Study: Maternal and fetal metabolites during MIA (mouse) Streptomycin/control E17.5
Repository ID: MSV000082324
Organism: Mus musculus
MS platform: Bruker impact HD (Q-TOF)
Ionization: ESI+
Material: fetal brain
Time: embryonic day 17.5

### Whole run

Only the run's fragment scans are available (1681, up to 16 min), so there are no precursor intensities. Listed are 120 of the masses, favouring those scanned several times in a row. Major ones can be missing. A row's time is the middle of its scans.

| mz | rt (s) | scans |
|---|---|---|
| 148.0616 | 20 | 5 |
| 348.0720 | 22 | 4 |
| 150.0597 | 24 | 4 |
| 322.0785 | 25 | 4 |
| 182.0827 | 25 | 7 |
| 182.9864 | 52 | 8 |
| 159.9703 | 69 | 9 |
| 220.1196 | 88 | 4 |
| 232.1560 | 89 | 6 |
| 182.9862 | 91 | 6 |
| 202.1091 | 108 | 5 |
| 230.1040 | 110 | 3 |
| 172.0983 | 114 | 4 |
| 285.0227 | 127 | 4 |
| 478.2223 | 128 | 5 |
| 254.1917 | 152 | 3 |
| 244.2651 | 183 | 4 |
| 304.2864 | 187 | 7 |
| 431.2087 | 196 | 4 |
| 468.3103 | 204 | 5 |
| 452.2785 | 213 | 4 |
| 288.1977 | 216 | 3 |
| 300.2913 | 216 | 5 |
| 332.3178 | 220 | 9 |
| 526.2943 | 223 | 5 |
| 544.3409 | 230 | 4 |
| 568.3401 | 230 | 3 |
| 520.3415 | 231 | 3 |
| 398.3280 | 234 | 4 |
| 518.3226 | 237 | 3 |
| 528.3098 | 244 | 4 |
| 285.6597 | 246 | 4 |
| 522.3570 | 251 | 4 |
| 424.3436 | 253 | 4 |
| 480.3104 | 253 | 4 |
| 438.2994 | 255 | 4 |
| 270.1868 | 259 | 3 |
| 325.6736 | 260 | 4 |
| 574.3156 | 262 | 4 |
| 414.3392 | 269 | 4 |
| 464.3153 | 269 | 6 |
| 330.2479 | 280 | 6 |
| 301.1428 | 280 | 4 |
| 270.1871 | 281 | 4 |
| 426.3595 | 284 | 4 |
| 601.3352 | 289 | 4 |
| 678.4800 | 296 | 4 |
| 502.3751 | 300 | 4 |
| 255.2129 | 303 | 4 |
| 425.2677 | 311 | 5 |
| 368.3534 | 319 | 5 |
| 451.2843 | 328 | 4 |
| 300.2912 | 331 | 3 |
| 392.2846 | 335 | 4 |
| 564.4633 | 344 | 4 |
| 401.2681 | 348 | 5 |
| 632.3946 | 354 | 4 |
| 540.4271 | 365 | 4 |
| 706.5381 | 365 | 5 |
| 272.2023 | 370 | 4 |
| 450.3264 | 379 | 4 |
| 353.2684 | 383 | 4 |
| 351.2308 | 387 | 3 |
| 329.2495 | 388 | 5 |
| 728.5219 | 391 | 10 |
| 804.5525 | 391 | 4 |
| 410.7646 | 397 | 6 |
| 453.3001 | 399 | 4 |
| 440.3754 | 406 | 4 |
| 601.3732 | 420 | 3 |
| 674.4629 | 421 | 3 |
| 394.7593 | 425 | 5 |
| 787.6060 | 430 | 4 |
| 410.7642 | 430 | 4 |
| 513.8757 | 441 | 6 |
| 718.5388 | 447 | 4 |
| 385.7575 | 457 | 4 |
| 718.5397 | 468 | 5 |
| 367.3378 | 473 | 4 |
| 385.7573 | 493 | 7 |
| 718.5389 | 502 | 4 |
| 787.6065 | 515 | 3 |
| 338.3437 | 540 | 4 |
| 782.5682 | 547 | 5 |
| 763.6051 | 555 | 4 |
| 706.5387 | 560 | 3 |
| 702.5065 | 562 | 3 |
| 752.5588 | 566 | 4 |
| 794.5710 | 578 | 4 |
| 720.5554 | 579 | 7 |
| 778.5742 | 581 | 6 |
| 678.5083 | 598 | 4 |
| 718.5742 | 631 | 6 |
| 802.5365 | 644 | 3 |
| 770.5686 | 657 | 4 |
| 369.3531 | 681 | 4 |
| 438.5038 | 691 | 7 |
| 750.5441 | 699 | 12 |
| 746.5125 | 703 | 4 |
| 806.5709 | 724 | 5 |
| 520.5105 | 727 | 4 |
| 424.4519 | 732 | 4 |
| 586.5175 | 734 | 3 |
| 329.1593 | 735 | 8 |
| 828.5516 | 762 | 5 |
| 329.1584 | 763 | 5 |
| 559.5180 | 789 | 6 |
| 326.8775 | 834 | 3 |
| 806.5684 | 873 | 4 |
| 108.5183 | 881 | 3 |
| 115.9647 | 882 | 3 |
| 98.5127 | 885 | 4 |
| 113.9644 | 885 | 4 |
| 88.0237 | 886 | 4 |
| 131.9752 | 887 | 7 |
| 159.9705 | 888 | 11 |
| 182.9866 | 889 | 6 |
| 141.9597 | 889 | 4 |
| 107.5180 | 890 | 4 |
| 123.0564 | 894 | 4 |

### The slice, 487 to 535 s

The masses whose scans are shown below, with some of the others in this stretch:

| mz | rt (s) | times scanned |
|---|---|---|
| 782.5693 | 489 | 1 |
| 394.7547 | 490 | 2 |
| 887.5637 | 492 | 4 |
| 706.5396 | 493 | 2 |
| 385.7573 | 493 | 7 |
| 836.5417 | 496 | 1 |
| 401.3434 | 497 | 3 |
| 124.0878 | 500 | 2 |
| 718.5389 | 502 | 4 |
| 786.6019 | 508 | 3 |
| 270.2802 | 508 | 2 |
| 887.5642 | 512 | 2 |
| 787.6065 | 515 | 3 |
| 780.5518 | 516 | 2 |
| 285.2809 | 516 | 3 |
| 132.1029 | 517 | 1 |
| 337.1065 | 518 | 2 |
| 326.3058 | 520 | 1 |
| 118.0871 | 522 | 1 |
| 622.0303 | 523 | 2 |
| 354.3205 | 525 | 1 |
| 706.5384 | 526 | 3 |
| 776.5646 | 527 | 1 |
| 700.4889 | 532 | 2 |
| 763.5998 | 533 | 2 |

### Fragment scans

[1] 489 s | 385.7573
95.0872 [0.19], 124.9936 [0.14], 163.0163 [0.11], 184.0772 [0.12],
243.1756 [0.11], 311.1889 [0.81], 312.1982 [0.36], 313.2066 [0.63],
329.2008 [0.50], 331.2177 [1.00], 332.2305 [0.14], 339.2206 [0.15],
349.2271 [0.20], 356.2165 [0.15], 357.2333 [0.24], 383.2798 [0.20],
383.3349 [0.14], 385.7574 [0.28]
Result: Fragments with one fitting formula: 95.0872 C7H11+.

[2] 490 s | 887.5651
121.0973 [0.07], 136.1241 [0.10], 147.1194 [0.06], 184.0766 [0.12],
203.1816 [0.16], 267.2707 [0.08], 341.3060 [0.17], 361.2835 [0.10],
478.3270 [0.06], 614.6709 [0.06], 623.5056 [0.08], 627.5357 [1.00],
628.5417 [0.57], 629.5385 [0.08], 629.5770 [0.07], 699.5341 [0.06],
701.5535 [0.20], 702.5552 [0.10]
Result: Likely the lipid PI 38:4 (C47H83O13P, [M+H]+). (p = 0.75).
Annotated peaks:
- 203.1816 = C15H23+
- 267.2707 = C18H35O+
- 341.3060 = C21H41O3+
- 627.5357 = C41H71O4+

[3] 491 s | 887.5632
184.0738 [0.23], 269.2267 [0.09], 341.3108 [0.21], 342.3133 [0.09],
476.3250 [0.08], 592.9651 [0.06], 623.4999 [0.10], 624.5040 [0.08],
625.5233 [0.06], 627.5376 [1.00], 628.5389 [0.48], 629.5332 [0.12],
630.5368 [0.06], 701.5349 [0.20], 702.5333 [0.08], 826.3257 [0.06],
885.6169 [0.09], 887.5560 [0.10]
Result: Likely the lipid PI 38:4 (C47H83O13P, [M+H]+). (p = 0.75).
Annotated peaks:
- 269.2267 = C20H29+
- 623.4999 = C34H72O7P+
- 627.5376 = C41H71O4+

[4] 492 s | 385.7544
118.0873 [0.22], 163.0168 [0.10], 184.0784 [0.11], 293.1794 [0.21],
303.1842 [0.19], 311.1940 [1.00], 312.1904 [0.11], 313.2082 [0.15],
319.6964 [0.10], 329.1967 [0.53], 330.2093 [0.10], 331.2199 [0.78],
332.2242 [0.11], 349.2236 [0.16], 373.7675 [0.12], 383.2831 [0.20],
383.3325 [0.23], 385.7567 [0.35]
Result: Fragments with one fitting formula: 118.0873 C5H12NO2+.

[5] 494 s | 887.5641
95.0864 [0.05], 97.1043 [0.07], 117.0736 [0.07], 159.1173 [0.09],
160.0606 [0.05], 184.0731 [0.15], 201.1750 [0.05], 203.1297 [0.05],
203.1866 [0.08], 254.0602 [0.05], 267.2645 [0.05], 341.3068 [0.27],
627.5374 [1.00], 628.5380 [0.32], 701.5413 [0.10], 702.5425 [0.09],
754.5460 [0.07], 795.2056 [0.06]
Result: Likely the lipid PI 38:4 (C47H83O13P, [M+H]+). (p = 0.75).
Annotated peaks:
- 95.0864 = C7H11+
- 159.1173 = C12H15+
- 203.1297 = C10H19O4+
- 341.3068 = C21H41O3+
- 627.5374 = C41H71O4+

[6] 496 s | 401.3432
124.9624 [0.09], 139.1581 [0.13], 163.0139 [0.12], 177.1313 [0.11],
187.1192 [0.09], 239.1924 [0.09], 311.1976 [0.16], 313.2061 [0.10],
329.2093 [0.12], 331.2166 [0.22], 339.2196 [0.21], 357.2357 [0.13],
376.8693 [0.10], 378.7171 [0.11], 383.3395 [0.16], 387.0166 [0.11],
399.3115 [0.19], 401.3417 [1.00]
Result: The ion is C27H45O2+. A better scan would help confirm this. Much of the strong signal is not assigned to this ion.

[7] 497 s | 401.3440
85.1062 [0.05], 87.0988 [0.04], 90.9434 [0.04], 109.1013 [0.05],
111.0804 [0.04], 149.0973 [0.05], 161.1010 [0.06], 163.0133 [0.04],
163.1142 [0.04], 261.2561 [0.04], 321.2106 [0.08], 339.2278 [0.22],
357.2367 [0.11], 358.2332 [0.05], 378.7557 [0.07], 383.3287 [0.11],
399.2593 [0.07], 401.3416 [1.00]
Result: The ion is C27H45O2+. A better scan would help confirm this.

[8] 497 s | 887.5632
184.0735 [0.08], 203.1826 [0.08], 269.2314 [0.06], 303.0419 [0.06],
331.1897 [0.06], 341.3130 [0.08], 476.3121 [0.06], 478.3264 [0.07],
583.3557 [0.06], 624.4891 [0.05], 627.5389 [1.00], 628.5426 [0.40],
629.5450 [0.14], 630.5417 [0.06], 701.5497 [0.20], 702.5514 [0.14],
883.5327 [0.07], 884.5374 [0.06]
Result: Likely the lipid PI 38:4 (C47H83O13P, [M+H]+). (p = 0.75).
Annotated peaks:
- 303.0419 = C15H12O5P+
- 583.3557 = C31H51O10+
- 627.5389 = C41H71O4+
- 701.5497 = C40H78O7P+

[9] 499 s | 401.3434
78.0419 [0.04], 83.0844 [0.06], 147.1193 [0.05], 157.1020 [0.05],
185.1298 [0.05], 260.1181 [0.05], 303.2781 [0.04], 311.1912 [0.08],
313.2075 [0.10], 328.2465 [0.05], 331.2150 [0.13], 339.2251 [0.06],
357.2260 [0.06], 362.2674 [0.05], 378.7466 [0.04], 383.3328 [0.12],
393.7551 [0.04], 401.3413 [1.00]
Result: Best ion formula, uncertain: C27H45O2+.

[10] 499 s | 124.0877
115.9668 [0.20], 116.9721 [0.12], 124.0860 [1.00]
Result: Best ion formula, uncertain: C6H10N3+. A better scan would help confirm this.

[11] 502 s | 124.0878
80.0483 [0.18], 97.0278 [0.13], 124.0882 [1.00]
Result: Ion C6H10N3+, likely [M+H]+ of C6H9N3; structure open. A better scan would help confirm this. (p = 0.88).
Chance of each structure for C6H9N3 [M+H]+:
- 2,5-dimethylpyrimidin-4-amine, Cc1ncc(C)c(N)n1: 10%
- 2-amino-4,6-dimethylpyrimidine, Cc1cc(C)nc(N)n1: 7%
- benzene-1,3,5-triamine, Nc1cc(N)cc(N)c1: 3%
- other: 80%
Annotated peaks:
- 80.0483 = C5H6N+
- 124.0882 = precursor

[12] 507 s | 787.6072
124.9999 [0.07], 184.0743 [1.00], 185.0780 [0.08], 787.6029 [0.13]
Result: The ion is C44H85NO8P+. The selected precursor is its M+1 isotope peak. (p = 0.98)

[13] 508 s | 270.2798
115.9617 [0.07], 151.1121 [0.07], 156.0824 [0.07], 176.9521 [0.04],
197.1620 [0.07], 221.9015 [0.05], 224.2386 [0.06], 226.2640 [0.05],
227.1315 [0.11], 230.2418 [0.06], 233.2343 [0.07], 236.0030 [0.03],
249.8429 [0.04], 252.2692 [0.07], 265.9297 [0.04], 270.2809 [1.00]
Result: Best ion formula, uncertain: C17H36NO+. A better scan would help confirm this.

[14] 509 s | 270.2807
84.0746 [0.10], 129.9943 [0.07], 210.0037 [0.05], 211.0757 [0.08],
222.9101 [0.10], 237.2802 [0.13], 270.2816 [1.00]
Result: Best ion formula, uncertain: C17H36NO+. A better scan would help confirm this.

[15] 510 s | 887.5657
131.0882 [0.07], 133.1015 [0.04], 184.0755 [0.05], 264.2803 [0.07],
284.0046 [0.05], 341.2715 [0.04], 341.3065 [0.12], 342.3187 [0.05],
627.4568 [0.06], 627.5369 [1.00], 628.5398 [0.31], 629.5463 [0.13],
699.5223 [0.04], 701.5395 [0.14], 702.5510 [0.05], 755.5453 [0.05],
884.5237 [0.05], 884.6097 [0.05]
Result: Likely the lipid PI 38:4 (C47H83O13P, [M+H]+). (p = 0.75).
Annotated peaks:
- 133.1015 = C10H13+
- 341.2715 = C20H37O4+
- 341.3065 = C21H41O3+
- 627.4568 = C32H68O9P+
- 627.5369 = C41H71O4+

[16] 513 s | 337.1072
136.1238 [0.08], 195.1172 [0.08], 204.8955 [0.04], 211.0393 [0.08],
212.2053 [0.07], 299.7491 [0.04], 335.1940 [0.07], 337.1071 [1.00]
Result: Best ion formula, uncertain: C20H17O5+.

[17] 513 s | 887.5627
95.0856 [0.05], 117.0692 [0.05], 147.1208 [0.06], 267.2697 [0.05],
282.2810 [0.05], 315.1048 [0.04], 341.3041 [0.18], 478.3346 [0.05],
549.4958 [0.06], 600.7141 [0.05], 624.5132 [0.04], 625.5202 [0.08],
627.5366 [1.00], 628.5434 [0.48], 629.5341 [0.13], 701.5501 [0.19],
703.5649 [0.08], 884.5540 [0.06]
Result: Likely the lipid PI 38:4 (C47H83O13P, [M+H]+). (p = 0.75).
Annotated peaks:
- 95.0856 = C7H11+
- 117.0692 = C9H9+
- 267.2697 = C18H35O+
- 315.1048 = C21H15O3+
- 341.3041 = C21H41O3+
- 627.5366 = C41H71O4+
- 701.5501 = C40H78O7P+
- 703.5649 = C40H80O7P+

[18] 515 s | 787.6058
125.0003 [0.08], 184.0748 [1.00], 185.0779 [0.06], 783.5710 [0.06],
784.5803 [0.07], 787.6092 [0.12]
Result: The ion is C44H85NO8P+. (p = 0.95) Likely class: Glycerophospholipids. The selected precursor is its M+1 isotope peak.

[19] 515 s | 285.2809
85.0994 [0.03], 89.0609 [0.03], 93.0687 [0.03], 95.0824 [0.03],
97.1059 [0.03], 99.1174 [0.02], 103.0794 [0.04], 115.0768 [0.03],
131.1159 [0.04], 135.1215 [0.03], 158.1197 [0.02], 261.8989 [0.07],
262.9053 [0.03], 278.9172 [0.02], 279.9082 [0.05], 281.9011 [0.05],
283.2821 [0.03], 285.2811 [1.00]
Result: Best ion formula, uncertain: C18H37O2+. A better scan would help confirm this.

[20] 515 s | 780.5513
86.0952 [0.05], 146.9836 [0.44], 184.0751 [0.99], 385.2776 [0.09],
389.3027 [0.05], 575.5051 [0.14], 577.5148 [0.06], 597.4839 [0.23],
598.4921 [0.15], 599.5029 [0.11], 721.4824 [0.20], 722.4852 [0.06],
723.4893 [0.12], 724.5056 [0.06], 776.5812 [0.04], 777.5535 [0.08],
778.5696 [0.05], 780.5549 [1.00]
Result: Best ion formula, uncertain: C42H80NNaO8P+. (p = 0.62).
Annotated peaks:
- 385.2776 = C25H37O3+
- 389.3027 = C23H42NaO3+
- 598.4921 = C33H70NNaO4P+
- 721.4824 = C39H71NaO8P+
- 780.5549 = precursor

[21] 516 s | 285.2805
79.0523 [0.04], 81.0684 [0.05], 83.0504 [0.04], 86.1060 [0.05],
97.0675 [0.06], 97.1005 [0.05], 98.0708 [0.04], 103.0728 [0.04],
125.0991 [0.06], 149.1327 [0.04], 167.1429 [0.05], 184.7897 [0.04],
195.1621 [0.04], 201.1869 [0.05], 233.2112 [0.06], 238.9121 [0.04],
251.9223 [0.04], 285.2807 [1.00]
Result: Best ion formula, uncertain: C18H37O2+.

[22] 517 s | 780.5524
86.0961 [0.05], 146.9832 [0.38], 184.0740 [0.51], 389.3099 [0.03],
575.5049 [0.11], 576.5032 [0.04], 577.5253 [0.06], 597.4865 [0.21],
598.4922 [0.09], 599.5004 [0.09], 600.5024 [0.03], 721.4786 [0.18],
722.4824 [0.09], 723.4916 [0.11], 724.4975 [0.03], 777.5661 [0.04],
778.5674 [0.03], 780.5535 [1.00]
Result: Best ion formula, uncertain: C42H80NNaO8P+. (p = 0.62). Likely class: Glycerophospholipids.
Annotated peaks:
- 86.0961 = C5H12N+
- 146.9832 = C2H5NaO4P+
- 577.5253 = C37H69O4+
- 721.4786 = C39H71NaO8P+
- 722.4824 = C38H70NNaO8P+
- 723.4916 = C39H73NaO8P+
- 780.5535 = precursor

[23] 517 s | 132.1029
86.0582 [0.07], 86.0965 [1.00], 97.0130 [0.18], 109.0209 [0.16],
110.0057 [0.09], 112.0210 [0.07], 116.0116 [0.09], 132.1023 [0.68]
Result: [M+H]+ of C6H13NO2; a weak lead is Leucine, CC(C)CC(N)C(=O)O or something close to it. A better scan would help confirm this. (p = 0.58).
Annotated peaks:
- 86.0965 = C5H12N+
- 132.1023 = precursor

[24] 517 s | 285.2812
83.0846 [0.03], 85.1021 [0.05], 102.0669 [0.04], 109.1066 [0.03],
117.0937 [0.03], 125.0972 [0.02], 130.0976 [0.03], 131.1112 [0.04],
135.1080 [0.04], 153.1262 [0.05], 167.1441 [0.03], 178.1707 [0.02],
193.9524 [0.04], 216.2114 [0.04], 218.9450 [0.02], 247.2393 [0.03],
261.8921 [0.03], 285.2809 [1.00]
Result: Best ion formula, uncertain: C18H37O2+. A better scan would help confirm this.

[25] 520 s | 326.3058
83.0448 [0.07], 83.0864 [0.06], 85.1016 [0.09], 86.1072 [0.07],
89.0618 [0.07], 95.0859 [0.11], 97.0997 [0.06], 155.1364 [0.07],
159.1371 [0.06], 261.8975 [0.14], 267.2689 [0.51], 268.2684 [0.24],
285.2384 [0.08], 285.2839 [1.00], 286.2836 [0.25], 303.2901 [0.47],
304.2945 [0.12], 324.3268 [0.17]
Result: The ion is C20H40NO2+. A better scan would help confirm this. Much of the strong signal is not assigned to this ion.

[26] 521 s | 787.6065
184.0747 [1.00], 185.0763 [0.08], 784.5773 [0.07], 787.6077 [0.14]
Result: The ion is C44H85NO8P+. The selected precursor is its M+1 isotope peak. (p = 0.98)

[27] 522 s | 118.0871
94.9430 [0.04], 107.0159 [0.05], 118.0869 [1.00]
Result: Best ion formula, uncertain: C5H12NO2+. A better scan would help confirm this.

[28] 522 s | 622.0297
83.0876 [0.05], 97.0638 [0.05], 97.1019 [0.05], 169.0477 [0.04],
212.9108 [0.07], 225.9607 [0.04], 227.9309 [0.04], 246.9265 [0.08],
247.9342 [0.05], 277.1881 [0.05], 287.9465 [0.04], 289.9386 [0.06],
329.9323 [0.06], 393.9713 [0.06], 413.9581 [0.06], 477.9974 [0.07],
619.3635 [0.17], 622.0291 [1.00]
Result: Fragments with one fitting formula: 97.1019 C7H13+.

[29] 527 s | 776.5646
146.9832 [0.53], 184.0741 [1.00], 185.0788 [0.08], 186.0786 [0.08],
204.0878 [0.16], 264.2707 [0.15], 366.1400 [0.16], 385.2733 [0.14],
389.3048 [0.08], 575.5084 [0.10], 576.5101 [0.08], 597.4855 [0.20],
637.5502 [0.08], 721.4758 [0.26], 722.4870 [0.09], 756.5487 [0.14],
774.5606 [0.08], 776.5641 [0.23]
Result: The ion is C45H79NO7P+. A better scan would help confirm this. (p = 0.97).
Annotated peaks:
- 184.0741 = C5H15NO4P+
- 264.2707 = C18H34N+
- 389.3048 = C25H41O3+
- 575.5084 = C37H67O4+
- 576.5101 = C33H71NO4P+

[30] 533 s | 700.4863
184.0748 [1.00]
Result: Likely the lipid PC 30:3 (C38H70NO8P, [M+H]+). A better scan would help confirm this. (p = 0.79)

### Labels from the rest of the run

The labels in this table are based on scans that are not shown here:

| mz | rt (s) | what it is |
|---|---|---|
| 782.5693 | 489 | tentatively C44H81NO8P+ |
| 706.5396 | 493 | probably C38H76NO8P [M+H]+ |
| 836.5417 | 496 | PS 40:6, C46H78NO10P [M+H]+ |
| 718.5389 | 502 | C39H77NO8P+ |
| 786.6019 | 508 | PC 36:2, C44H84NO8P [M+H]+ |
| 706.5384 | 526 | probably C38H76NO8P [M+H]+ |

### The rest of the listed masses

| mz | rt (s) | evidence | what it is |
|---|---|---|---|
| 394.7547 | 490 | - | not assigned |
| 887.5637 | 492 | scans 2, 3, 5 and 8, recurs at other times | likely PI 38:4, C47H83O13P [M+H]+ (perhaps background, or a peak's tail) |
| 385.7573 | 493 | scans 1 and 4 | not assigned |
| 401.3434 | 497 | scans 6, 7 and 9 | probably C27H45O2+ (the spectrum may be mixed) |
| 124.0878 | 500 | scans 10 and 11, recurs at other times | probably C6H9N3 [M+H]+ (perhaps background, or a peak's tail) |
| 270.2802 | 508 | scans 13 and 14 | tentatively C17H36NO+ |
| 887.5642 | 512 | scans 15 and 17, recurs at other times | likely PI 38:4, C47H83O13P [M+H]+ (perhaps background, or a peak's tail) |
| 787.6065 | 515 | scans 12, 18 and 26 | perhaps an isotope peak of C44H85NO8P+ |
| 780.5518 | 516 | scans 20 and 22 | tentatively C42H80NNaO8P+ |
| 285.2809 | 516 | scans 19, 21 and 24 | tentatively C18H37O2+ |
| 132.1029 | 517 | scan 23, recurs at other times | tentatively Leucine or an isomer, C6H13NO2 [M+H]+ (perhaps background, or a peak's tail) |
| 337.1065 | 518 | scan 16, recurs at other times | tentatively C20H17O5+ (perhaps background, or a peak's tail) |
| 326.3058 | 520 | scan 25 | probably C20H40NO2+ (the spectrum may be mixed) |
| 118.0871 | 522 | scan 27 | tentatively C5H12NO2+ |
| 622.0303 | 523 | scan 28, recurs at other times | not assigned (perhaps background, or a peak's tail) |
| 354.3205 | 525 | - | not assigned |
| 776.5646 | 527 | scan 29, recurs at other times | probably C45H79NO7P+ (perhaps background, or a peak's tail) |
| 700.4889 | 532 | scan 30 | likely PC 30:3, C38H70NO8P [M+H]+ |
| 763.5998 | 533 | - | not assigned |